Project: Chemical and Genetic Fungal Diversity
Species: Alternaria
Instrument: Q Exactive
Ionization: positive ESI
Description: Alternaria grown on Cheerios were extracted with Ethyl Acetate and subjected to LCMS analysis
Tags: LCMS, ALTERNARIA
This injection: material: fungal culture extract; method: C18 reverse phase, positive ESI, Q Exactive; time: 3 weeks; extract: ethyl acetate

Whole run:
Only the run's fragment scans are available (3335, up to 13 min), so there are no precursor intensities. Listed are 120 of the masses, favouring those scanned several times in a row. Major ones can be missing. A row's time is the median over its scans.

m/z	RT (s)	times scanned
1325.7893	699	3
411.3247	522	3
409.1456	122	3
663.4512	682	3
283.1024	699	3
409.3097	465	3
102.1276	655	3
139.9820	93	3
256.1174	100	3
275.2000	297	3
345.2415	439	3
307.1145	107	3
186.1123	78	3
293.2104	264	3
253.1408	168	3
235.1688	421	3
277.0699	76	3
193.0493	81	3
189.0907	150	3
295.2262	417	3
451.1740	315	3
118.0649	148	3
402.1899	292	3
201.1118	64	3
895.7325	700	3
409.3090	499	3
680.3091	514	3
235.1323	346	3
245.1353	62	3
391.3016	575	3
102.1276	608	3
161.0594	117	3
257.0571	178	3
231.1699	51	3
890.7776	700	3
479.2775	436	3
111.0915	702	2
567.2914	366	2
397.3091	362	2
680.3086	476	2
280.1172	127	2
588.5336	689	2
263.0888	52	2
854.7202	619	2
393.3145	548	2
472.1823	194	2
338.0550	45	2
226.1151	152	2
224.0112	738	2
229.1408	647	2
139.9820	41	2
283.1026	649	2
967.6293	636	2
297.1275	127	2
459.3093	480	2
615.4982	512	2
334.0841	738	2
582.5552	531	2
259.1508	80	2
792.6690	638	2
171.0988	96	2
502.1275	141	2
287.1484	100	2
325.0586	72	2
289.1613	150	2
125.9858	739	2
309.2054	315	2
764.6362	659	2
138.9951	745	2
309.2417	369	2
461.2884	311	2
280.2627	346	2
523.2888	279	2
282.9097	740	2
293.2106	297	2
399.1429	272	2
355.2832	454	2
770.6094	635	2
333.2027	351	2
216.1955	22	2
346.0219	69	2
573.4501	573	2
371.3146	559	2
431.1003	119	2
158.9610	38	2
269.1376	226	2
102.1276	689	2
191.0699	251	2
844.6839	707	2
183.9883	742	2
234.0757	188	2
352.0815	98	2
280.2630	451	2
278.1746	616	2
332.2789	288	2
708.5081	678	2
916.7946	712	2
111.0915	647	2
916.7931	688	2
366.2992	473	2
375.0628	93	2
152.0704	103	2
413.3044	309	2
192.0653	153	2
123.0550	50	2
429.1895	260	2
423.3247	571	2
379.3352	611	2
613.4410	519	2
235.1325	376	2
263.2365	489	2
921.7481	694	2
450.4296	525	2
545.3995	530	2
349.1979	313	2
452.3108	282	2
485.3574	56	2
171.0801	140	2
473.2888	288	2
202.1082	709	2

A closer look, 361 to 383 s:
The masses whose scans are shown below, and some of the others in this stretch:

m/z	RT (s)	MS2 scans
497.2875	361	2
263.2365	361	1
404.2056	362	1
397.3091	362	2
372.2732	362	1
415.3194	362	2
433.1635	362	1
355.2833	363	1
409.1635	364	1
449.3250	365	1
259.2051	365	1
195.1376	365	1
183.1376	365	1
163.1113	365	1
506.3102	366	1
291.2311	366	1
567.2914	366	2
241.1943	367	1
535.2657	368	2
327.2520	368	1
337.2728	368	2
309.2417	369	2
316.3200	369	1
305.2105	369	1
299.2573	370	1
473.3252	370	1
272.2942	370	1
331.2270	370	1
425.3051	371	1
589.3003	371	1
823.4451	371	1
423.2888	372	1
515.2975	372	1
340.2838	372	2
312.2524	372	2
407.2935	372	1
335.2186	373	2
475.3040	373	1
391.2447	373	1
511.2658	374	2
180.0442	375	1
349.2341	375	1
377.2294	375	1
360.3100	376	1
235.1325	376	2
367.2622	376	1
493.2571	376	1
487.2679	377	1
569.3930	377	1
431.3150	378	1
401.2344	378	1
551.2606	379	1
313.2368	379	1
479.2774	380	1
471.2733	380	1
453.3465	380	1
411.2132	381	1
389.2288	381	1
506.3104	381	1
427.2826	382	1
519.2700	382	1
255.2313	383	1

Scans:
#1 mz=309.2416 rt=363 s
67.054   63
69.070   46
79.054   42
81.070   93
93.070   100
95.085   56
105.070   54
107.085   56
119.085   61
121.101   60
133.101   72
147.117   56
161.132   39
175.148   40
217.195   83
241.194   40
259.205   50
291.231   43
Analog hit: FA 20:3 | [M+H]+ | delta +1.9793 | +O -CH2. Formula C19H32O3, [M+H]+. The scaffold is a hypothesis.
Peaks: 291.231 C19H31O2+; 175.148 C13H19+; 147.117 C11H15+; 133.101 C10H13+; 121.101 C9H13+; 119.085 C9H11+; 107.085 C8H11+; 105.070 C8H9+; 95.085 C7H11+; 93.070 C7H9+; 81.070 C6H9+; 79.054 C6H7+; 69.070 C5H9+; 67.054 C5H7+

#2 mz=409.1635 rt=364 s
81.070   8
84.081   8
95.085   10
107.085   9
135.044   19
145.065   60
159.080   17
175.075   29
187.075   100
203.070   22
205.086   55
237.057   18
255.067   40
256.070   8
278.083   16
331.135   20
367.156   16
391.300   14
The ion is C24H25O6+. Estimated probability 0.93.
Peaks: 205.086 C12H13O3+; 203.070 C12H11O3+; 187.075 C12H11O2+; 175.075 C11H11O2+; 159.080 C11H11O+; 145.065 C10H9O+; 135.044 C8H7O2+; 107.085 C8H11+; 95.085 C7H11+; 81.070 C6H9+

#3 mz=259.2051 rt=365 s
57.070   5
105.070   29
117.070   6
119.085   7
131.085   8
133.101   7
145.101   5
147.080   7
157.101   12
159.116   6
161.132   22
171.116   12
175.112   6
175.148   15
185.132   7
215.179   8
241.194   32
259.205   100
The ion is C18H27O+. Estimated probability 1.00.
Peaks: 259.205 C18H27O+ precursor; 241.194 C18H25+; 215.179 C16H23+; 185.132 C14H17+; 175.148 C13H19+; 175.112 C12H15O+; 171.116 C13H15+; 161.132 C12H17+; 159.116 C12H15+; 157.101 C12H13+; 147.080 C10H11O+; 145.101 C11H13+; 133.101 C10H13+; 131.085 C10H11+; 119.085 C9H11+; 117.070 C9H9+; 105.070 C8H9+; 57.070 C4H9+

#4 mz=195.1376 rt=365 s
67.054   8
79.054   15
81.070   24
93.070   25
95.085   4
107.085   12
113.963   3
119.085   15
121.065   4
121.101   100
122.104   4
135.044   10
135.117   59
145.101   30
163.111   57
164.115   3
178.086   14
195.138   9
The ion is C12H19O2+. Estimated probability 1.00.
Peaks: 195.138 C12H19O2+ precursor; 163.111 C11H15O+; 145.101 C11H13+; 135.117 C10H15+; 121.101 C9H13+; 121.065 C8H9O+; 119.085 C9H11+; 107.085 C8H11+; 93.070 C7H9+; 81.070 C6H9+; 79.054 C6H7+; 67.054 C5H7+

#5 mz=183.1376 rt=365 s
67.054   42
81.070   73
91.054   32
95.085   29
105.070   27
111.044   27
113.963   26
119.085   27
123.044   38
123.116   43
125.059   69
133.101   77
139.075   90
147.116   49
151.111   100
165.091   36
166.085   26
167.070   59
Likely formula C11H18O2 ([M+H]+, ion C11H19O2+). Estimated probability 0.76.
Peaks: 151.111 C10H15O+; 147.116 C11H15+; 139.075 C8H11O2+; 133.101 C10H13+; 125.059 C7H9O2+; 123.116 C9H15+; 119.085 C9H11+; 111.044 C6H7O2+; 105.070 C8H9+; 95.085 C7H11+; 91.054 C7H7+; 81.070 C6H9+; 67.054 C5H7+

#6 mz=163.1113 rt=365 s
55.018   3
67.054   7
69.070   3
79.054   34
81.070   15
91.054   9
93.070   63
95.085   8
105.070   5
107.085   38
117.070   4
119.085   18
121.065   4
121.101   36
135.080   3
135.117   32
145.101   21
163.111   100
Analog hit: 3-(2-methylpropyl)-3a,4,5,6-tetrahydro-2-benzofuran-1(3h)-one | CC(C)CC1OC(=O)C2=CCCCC21 | [M+H-H2O]+ | delta -14.0157 | -CH2. Ion formula C11H15O+. The scaffold is a hypothesis.
Peaks: 163.111 C11H15O+ precursor; 145.101 C11H13+; 135.117 C10H15+; 135.080 C9H11O+; 121.101 C9H13+; 121.065 C8H9O+; 119.085 C9H11+; 117.070 C9H9+; 107.085 C8H11+; 105.070 C8H9+; 95.085 C7H11+; 93.070 C7H9+; 91.054 C7H7+; 81.070 C6H9+; 79.054 C6H7+; 69.070 C5H9+; 67.054 C5H7+; 55.018 C3H3O+

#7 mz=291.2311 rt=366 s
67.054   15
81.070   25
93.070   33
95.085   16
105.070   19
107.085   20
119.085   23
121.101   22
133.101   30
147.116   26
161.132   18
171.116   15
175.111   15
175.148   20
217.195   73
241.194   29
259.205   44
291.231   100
Appears at about the same time as scan 1, and the two masses fit one molecule, C19H32O3, as [M+H]+ there and [M+H-H2O]+ here. The ion is then C19H31O2+.
Peaks: 291.231 C19H31O2+ precursor; 259.205 C18H27O+; 241.194 C18H25+; 217.195 C16H25+; 175.148 C13H19+; 175.111 C12H15O+; 161.132 C12H17+; 147.116 C11H15+; 133.101 C10H13+; 121.101 C9H13+; 119.085 C9H11+; 107.085 C8H11+; 105.070 C8H9+; 95.085 C7H11+; 93.070 C7H9+; 81.070 C6H9+; 67.054 C5H7+

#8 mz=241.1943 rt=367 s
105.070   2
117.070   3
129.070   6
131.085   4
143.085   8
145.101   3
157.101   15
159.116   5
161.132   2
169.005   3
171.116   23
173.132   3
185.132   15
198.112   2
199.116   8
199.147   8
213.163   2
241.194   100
The ion is C18H25+. Estimated probability 1.00.
Peaks: 241.194 C18H25+ precursor; 213.163 C16H21+; 199.147 C15H19+; 185.132 C14H17+; 173.132 C13H17+; 171.116 C13H15+; 161.132 C12H17+; 159.116 C12H15+; 157.101 C12H13+; 145.101 C11H13+; 143.085 C11H11+; 131.085 C10H11+; 129.070 C10H9+; 117.070 C9H9+; 105.070 C8H9+

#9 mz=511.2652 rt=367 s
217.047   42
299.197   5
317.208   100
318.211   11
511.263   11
Likely formula C28H40O7 ([M+Na]+, ion C28H40NaO7+). This ion alone may not settle the call. Estimated probability 0.75.
Peaks: 511.263 C28H40NaO7+ precursor; 317.208 C18H30NaO3+; 299.197 C18H28NaO2+; 217.047 C10H10NaO4+

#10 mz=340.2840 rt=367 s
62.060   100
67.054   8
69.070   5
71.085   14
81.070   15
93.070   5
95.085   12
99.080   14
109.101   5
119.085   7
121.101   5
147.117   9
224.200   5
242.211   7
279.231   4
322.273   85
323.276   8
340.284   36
Likely formula C20H37NO3 ([M+H]+, ion C20H38NO3+). Estimated probability 0.93.
Peaks: 340.284 C20H38NO3+ precursor; 322.273 C20H36NO2+; 279.231 C18H31O2+; 242.211 C14H28NO2+; 224.200 C14H26NO+; 147.117 C11H15+; 121.101 C9H13+; 119.085 C9H11+; 109.101 C8H13+; 99.080 C6H11O+; 95.085 C7H11+; 93.070 C7H9+; 81.070 C6H9+; 71.085 C5H11+; 69.070 C5H9+; 67.054 C5H7+; 62.060 C2H8NO+

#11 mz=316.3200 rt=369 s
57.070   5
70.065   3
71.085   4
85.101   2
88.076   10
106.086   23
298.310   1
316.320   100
The ion is C19H42NO2+. Estimated probability 1.00.
Peaks: 316.320 C19H42NO2+ precursor; 298.310 C19H40NO+; 85.101 C6H13+; 71.085 C5H11+; 57.070 C4H9+

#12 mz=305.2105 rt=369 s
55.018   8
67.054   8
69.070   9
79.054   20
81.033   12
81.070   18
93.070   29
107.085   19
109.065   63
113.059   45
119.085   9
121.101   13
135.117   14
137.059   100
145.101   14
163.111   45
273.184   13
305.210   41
The ion is C19H29O3+. Estimated probability 1.00.
Peaks: 305.210 C19H29O3+ precursor; 273.184 C18H25O2+; 163.111 C11H15O+; 145.101 C11H13+; 137.059 C8H9O2+; 135.117 C10H15+; 121.101 C9H13+; 119.085 C9H11+; 113.059 C6H9O2+; 109.065 C7H9O+; 107.085 C8H11+; 93.070 C7H9+; 81.070 C6H9+; 81.033 C5H5O+; 79.054 C6H7+; 69.070 C5H9+; 67.054 C5H7+; 55.018 C3H3O+

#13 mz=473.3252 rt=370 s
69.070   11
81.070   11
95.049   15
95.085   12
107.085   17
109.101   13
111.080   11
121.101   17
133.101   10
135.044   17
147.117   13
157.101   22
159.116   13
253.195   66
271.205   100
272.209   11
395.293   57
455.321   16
Likely formula C29H44O5 ([M+H]+, ion C29H45O5+). Estimated probability 0.98.
Peaks: 395.293 C27H39O2+; 271.205 C19H27O+; 253.195 C19H25+; 159.116 C12H15+; 157.101 C12H13+; 147.117 C11H15+; 135.044 C8H7O2+; 133.101 C10H13+; 121.101 C9H13+; 111.080 C7H11O+; 109.101 C8H13+; 107.085 C8H11+; 95.085 C7H11+; 95.049 C6H7O+; 81.070 C6H9+; 69.070 C5H9+

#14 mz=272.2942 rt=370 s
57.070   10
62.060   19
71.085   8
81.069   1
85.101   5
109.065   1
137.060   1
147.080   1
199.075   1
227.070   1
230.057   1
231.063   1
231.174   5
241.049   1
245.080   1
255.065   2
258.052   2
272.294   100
Likely formula C17H37NO ([M+H]+, ion C17H38NO+). Estimated probability 0.94.
Peaks: 272.294 C17H38NO+ precursor; 85.101 C6H13+; 81.069 C6H9+; 71.085 C5H11+; 62.060 C2H8NO+; 57.070 C4H9+
Candidates for C17H37NO [M+H]+, with the chance of each: CCCCCCCCCCCCCC(C)NCCO (in silico): 0.12; 2-pentadecoxyethanamine, CCCCCCCCCCCCCCCOCCN: 0.10; other: 0.78

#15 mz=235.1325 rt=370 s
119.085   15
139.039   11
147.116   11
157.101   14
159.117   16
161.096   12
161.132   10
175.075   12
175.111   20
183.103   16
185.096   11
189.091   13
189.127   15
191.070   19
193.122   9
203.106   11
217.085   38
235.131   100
Precursor loses CH4O to 203.106, CH2O2 to 189.127, C2H6O to 189.091, C2H4O2 to 175.111. Low-mass fragments fit 161.132 C12H17+, 159.117 C12H15+, 157.101 C12H13+, 147.116 C11H15+, 139.039 C7H7O3+, 119.085 C9H11+. No formula scored well. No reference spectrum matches.

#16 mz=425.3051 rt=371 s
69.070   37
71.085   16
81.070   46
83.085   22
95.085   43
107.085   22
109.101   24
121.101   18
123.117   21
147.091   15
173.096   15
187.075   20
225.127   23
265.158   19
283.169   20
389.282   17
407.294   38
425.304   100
The ion is C28H41O3+. Estimated probability 1.00.
Peaks: 425.304 C28H41O3+ precursor; 407.294 C28H39O2+; 389.282 C28H37O+; 283.169 C19H23O2+; 265.158 C19H21O+; 225.127 C16H17O+; 187.075 C12H11O2+; 173.096 C12H13O+; 123.117 C9H15+; 121.101 C9H13+; 109.101 C8H13+; 107.085 C8H11+; 95.085 C7H11+; 83.085 C6H11+; 81.070 C6H9+; 71.085 C5H11+; 69.070 C5H9+

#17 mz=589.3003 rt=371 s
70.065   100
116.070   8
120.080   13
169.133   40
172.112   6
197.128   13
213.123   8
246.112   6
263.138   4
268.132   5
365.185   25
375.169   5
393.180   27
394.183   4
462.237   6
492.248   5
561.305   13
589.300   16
Likely formula C33H40N4O6 ([M+H]+, ion C33H41N4O6+). Estimated probability 1.00. Likely class: Peptidomimetics.
Peaks: 589.300 C33H41N4O6+ precursor; 561.305 C32H41N4O5+; 492.248 C28H34N3O5+; 462.237 C27H32N3O4+; 393.180 C23H25N2O4+; 375.169 C23H23N2O3+; 365.185 C22H25N2O3+; 268.132 C17H18NO2+; 263.138 C14H19N2O3+; 246.112 C14H16NO3+; 213.123 C10H17N2O3+; 197.128 C10H17N2O2+; 172.112 C12H14N+; 169.133 C9H17N2O+; 120.080 C8H10N+; 116.070 C5H10NO2+; 70.065 C4H8N+
Candidates for C33H40N4O6 [M+H]+, with the chance of each: CC(C)C1NC(=O)C2CCCN2C(=O)C(Cc2ccccc2)NC(=O)C(Cc2ccccc2)OC(=O)C2CCCN2C1=O (in silico): 0.21; other: 0.79

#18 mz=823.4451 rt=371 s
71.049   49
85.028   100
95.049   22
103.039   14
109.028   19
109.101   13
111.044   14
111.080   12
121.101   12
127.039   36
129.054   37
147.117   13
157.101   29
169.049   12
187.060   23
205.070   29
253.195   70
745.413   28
Likely formula C43H66O15 ([M+H]+, ion C43H67O15+). Estimated probability 0.96.
Peaks: 745.413 C41H61O12+; 253.195 C19H25+; 205.070 C8H13O6+; 187.060 C8H11O5+; 169.049 C8H9O4+; 157.101 C12H13+; 147.117 C11H15+; 129.054 C6H9O3+; 127.039 C6H7O3+; 121.101 C9H13+; 111.080 C7H11O+; 111.044 C6H7O2+; 109.101 C8H13+; 109.028 C6H5O2+; 103.039 C4H7O3+; 95.049 C6H7O+; 85.028 C4H5O2+; 71.049 C4H7O+

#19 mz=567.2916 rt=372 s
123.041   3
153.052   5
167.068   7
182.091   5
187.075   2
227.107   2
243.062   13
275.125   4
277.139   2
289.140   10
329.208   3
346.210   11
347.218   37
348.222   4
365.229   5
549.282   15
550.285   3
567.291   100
Likely formula C31H44O8 ([M+Na]+, ion C31H44NaO8+). Estimated probability 0.99.
Peaks: 567.291 C31H44NaO8+ precursor; 549.282 C31H42NaO7+; 365.229 C19H34NaO5+; 347.218 C19H32NaO4+; 346.210 C19H31NaO4+•; 329.208 C19H30NaO3+; 289.140 C15H22NaO4+; 275.125 C14H20NaO4+; 243.062 C12H12NaO4+; 227.107 C15H15O2+; 187.075 C12H11O2+; 167.068 C7H12NaO3+; 153.052 C6H10NaO3+; 123.041 C5H8NaO2+

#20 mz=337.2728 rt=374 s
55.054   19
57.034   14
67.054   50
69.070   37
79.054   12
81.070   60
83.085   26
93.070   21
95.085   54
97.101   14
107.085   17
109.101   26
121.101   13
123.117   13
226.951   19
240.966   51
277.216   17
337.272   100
Tentatively the lipid MG 18:2 (C21H38O4, [M+H-H2O]+). Estimated probability 0.64.
Peaks: 337.272 C21H37O3+ precursor; 277.216 C18H29O2+; 123.117 C9H15+; 121.101 C9H13+; 109.101 C8H13+; 107.085 C8H11+; 97.101 C7H13+; 95.085 C7H11+; 93.070 C7H9+; 83.085 C6H11+; 81.070 C6H9+; 79.054 C6H7+; 69.070 C5H9+; 67.054 C5H7+; 57.034 C3H5O+; 55.054 C4H7+

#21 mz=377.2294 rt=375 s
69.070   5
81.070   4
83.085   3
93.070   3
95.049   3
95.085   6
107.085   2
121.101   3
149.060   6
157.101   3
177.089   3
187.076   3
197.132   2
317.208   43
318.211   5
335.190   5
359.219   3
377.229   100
Likely formula C20H34O5 ([M+Na]+, ion C20H34NaO5+). Estimated probability 0.91.
Peaks: 377.229 C20H34NaO5+ precursor; 359.219 C20H32NaO4+; 317.208 C18H30NaO3+; 197.132 C15H17+; 187.076 C12H11O2+; 177.089 C9H14NaO2+; 157.101 C12H13+; 149.060 C9H9O2+; 121.101 C9H13+; 107.085 C8H11+; 95.085 C7H11+; 95.049 C6H7O+; 93.070 C7H9+; 83.085 C6H11+; 81.070 C6H9+; 69.070 C5H9+

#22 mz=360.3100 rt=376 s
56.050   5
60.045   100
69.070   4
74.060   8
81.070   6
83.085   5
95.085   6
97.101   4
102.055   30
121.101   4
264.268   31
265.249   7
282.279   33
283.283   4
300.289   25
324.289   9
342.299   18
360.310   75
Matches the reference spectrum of Cer 20:0;O3: C20H41NO4, ion [M+H]+. Sum composition; the individual chains are not resolved.
Peaks: 360.310 C20H42NO4+ precursor; 342.299 C20H40NO3+; 324.289 C20H38NO2+; 300.289 C18H38NO2+; 282.279 C18H36NO+; 264.268 C18H34N+; 121.101 C9H13+; 102.055 C4H8NO2+; 97.101 C7H13+; 95.085 C7H11+; 83.085 C6H11+; 81.070 C6H9+; 74.060 C3H8NO+; 69.070 C5H9+; 60.045 C2H6NO+; 56.050 C3H6N+

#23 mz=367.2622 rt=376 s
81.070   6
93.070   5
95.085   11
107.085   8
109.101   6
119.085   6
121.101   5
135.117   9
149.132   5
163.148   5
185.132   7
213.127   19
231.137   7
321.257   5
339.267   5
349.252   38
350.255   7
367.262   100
The ion is C25H35O2+. Estimated probability 1.00.
Peaks: 367.262 C25H35O2+ precursor; 349.252 C25H33O+; 339.267 C24H35O+; 321.257 C24H33+; 231.137 C15H19O2+; 213.127 C15H17O+; 185.132 C14H17+; 163.148 C12H19+; 149.132 C11H17+; 135.117 C10H15+; 121.101 C9H13+; 119.085 C9H11+; 109.101 C8H13+; 107.085 C8H11+; 95.085 C7H11+; 93.070 C7H9+; 81.070 C6H9+

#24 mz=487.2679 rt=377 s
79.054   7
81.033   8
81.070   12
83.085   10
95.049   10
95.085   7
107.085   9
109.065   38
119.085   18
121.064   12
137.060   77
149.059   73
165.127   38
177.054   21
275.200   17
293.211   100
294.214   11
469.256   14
The ion is C28H39O7+. Estimated probability 0.98.
Peaks: 469.256 C28H37O6+; 293.211 C18H29O3+; 275.200 C18H27O2+; 177.054 C10H9O3+; 165.127 C11H17O+; 149.059 C9H9O2+; 137.060 C8H9O2+; 121.064 C8H9O+; 119.085 C9H11+; 109.065 C7H9O+; 107.085 C8H11+; 95.085 C7H11+; 95.049 C6H7O+; 83.085 C6H11+; 81.070 C6H9+; 81.033 C5H5O+; 79.054 C6H7+

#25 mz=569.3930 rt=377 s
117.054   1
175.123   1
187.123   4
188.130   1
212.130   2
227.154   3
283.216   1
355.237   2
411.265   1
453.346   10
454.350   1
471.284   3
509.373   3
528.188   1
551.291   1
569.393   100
Tentative composition C34H53N2O5+. Estimated probability 0.79.
Peaks: 569.393 C34H53N2O5+ precursor; 509.373 C32H49N2O3+; 471.284 C27H39N2O5+; 453.346 C29H45N2O2+; 355.237 C22H31N2O2+; 283.216 C19H27N2+; 227.154 C15H19N2+; 212.130 C14H16N2+•; 187.123 C12H15N2+; 175.123 C11H15N2+; 117.054 C5H9O3+

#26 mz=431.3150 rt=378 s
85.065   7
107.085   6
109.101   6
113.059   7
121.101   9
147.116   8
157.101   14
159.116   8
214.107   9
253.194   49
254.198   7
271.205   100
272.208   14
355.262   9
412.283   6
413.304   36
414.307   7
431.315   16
The ion is C27H43O4+. Estimated probability 1.00. Likely class: Steroids and steroid derivatives.
Peaks: 431.315 C27H43O4+ precursor; 413.304 C27H41O3+; 355.262 C24H35O2+; 271.205 C19H27O+; 253.194 C19H25+; 159.116 C12H15+; 157.101 C12H13+; 147.116 C11H15+; 121.101 C9H13+; 113.059 C6H9O2+; 109.101 C8H13+; 107.085 C8H11+; 85.065 C5H9O+

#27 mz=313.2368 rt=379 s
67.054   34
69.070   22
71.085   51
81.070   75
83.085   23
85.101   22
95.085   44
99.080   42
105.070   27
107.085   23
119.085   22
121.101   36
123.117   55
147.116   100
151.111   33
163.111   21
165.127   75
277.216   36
The ion is C18H33O4+. Estimated probability 1.00.
Peaks: 277.216 C18H29O2+; 165.127 C11H17O+; 163.111 C11H15O+; 151.111 C10H15O+; 147.116 C11H15+; 123.117 C9H15+; 121.101 C9H13+; 119.085 C9H11+; 107.085 C8H11+; 105.070 C8H9+; 99.080 C6H11O+; 95.085 C7H11+; 85.101 C6H13+; 83.085 C6H11+; 81.070 C6H9+; 71.085 C5H11+; 69.070 C5H9+; 67.054 C5H7+

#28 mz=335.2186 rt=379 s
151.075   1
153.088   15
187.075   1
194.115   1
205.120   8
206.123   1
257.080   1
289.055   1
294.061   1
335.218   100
Likely formula C18H32O4 ([M+Na]+, ion C18H32NaO4+). Estimated probability 0.94.
Peaks: 335.218 C18H32NaO4+ precursor; 205.120 C11H18NaO2+; 153.088 C7H14NaO2+; 151.075 C9H11O2+
Candidates for C18H32O4 [M+Na]+, with the chance of each: 11-heptanoyloxyundec-9-enoic acid, CCCCCCC(=O)OCC=CCCCCCCCC(=O)O: 0.12; CCCCCCC(=O)OOC(=O)C1CC(C)CCC1C(C)C: 0.04; Peniciginseng B, CCCCCC(O)C1CC=CC(CCCCCCC(=O)O)O1: 0.03; other: 0.81

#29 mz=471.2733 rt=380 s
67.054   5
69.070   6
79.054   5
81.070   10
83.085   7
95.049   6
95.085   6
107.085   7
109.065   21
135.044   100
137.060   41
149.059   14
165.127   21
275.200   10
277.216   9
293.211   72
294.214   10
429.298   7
Tentative composition C28H39O6+. Estimated probability 0.84.
Peaks: 293.211 C18H29O3+; 277.216 C18H29O2+; 275.200 C18H27O2+; 165.127 C11H17O+; 149.059 C9H9O2+; 137.060 C8H9O2+; 135.044 C8H7O2+; 109.065 C7H9O+; 107.085 C8H11+; 95.085 C7H11+; 95.049 C6H7O+; 83.085 C6H11+; 81.070 C6H9+; 79.054 C6H7+; 69.070 C5H9+; 67.054 C5H7+

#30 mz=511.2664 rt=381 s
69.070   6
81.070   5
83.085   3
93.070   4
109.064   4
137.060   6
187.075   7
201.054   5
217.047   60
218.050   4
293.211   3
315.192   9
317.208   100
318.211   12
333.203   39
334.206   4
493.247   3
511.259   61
Low-mass fragments fit 137.060 C8H9O2+, 69.070 C5H9+. No formula scored well. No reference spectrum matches.

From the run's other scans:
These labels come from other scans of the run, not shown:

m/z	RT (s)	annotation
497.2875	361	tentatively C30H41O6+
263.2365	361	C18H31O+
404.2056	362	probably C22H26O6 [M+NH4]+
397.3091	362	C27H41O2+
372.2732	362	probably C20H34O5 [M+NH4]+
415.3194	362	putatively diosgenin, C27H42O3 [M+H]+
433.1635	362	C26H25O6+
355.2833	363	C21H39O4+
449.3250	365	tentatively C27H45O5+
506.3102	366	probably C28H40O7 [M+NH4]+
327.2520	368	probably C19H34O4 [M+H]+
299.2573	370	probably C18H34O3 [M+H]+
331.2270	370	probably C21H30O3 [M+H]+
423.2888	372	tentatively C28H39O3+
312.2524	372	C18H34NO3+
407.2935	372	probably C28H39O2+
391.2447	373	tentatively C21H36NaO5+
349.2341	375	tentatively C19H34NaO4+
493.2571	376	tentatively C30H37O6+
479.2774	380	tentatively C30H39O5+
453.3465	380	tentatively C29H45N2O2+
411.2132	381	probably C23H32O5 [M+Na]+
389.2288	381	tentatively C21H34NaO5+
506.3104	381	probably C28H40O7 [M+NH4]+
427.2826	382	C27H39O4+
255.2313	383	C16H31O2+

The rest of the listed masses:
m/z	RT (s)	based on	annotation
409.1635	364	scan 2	C24H25O6+
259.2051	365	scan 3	C18H27O+
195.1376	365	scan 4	C12H19O2+
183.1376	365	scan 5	probably C11H18O2 [M+H]+
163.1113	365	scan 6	C11H15O+
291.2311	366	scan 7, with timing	probably [M+H-2H2O]+ of the molecule that gives 327.2520 (C19H34O4)
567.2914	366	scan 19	probably C31H44O8 [M+Na]+
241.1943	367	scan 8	C18H25+
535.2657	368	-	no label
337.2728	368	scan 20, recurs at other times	tentatively MG 18:2, C21H38O4 [M+H-H2O]+ (perhaps background, or a peak's tail)
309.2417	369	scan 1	probably C19H32O3 [M+H]+
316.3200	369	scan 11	C19H42NO2+
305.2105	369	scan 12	C19H29O3+
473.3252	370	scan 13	probably C29H44O5 [M+H]+
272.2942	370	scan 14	probably C17H37NO [M+H]+
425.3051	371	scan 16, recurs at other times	C28H41O3+ (perhaps background, or a peak's tail)
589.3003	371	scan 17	probably C33H40N4O6 [M+H]+
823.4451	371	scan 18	probably C43H66O15 [M+H]+
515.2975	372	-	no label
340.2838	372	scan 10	probably C20H37NO3 [M+H]+
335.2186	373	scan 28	probably C18H32O4 [M+Na]+
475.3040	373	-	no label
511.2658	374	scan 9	probably C28H40O7 [M+Na]+
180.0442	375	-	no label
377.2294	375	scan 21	probably C20H34O5 [M+Na]+
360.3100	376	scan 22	putatively Cer 20:0;O3, C20H41NO4 [M+H]+
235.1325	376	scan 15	no label
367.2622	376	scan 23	C25H35O2+
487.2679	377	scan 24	C28H39O7+
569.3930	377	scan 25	tentatively C34H53N2O5+
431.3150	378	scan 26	C27H43O4+
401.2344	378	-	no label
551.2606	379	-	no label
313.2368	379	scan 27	C18H33O4+
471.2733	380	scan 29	tentatively C28H39O6+
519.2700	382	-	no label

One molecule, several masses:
- At 368 s, 2 masses probably come from one molecule, C19H34O4: 327.2520 [M+H]+ and 291.2311 [M+H-2H2O]+.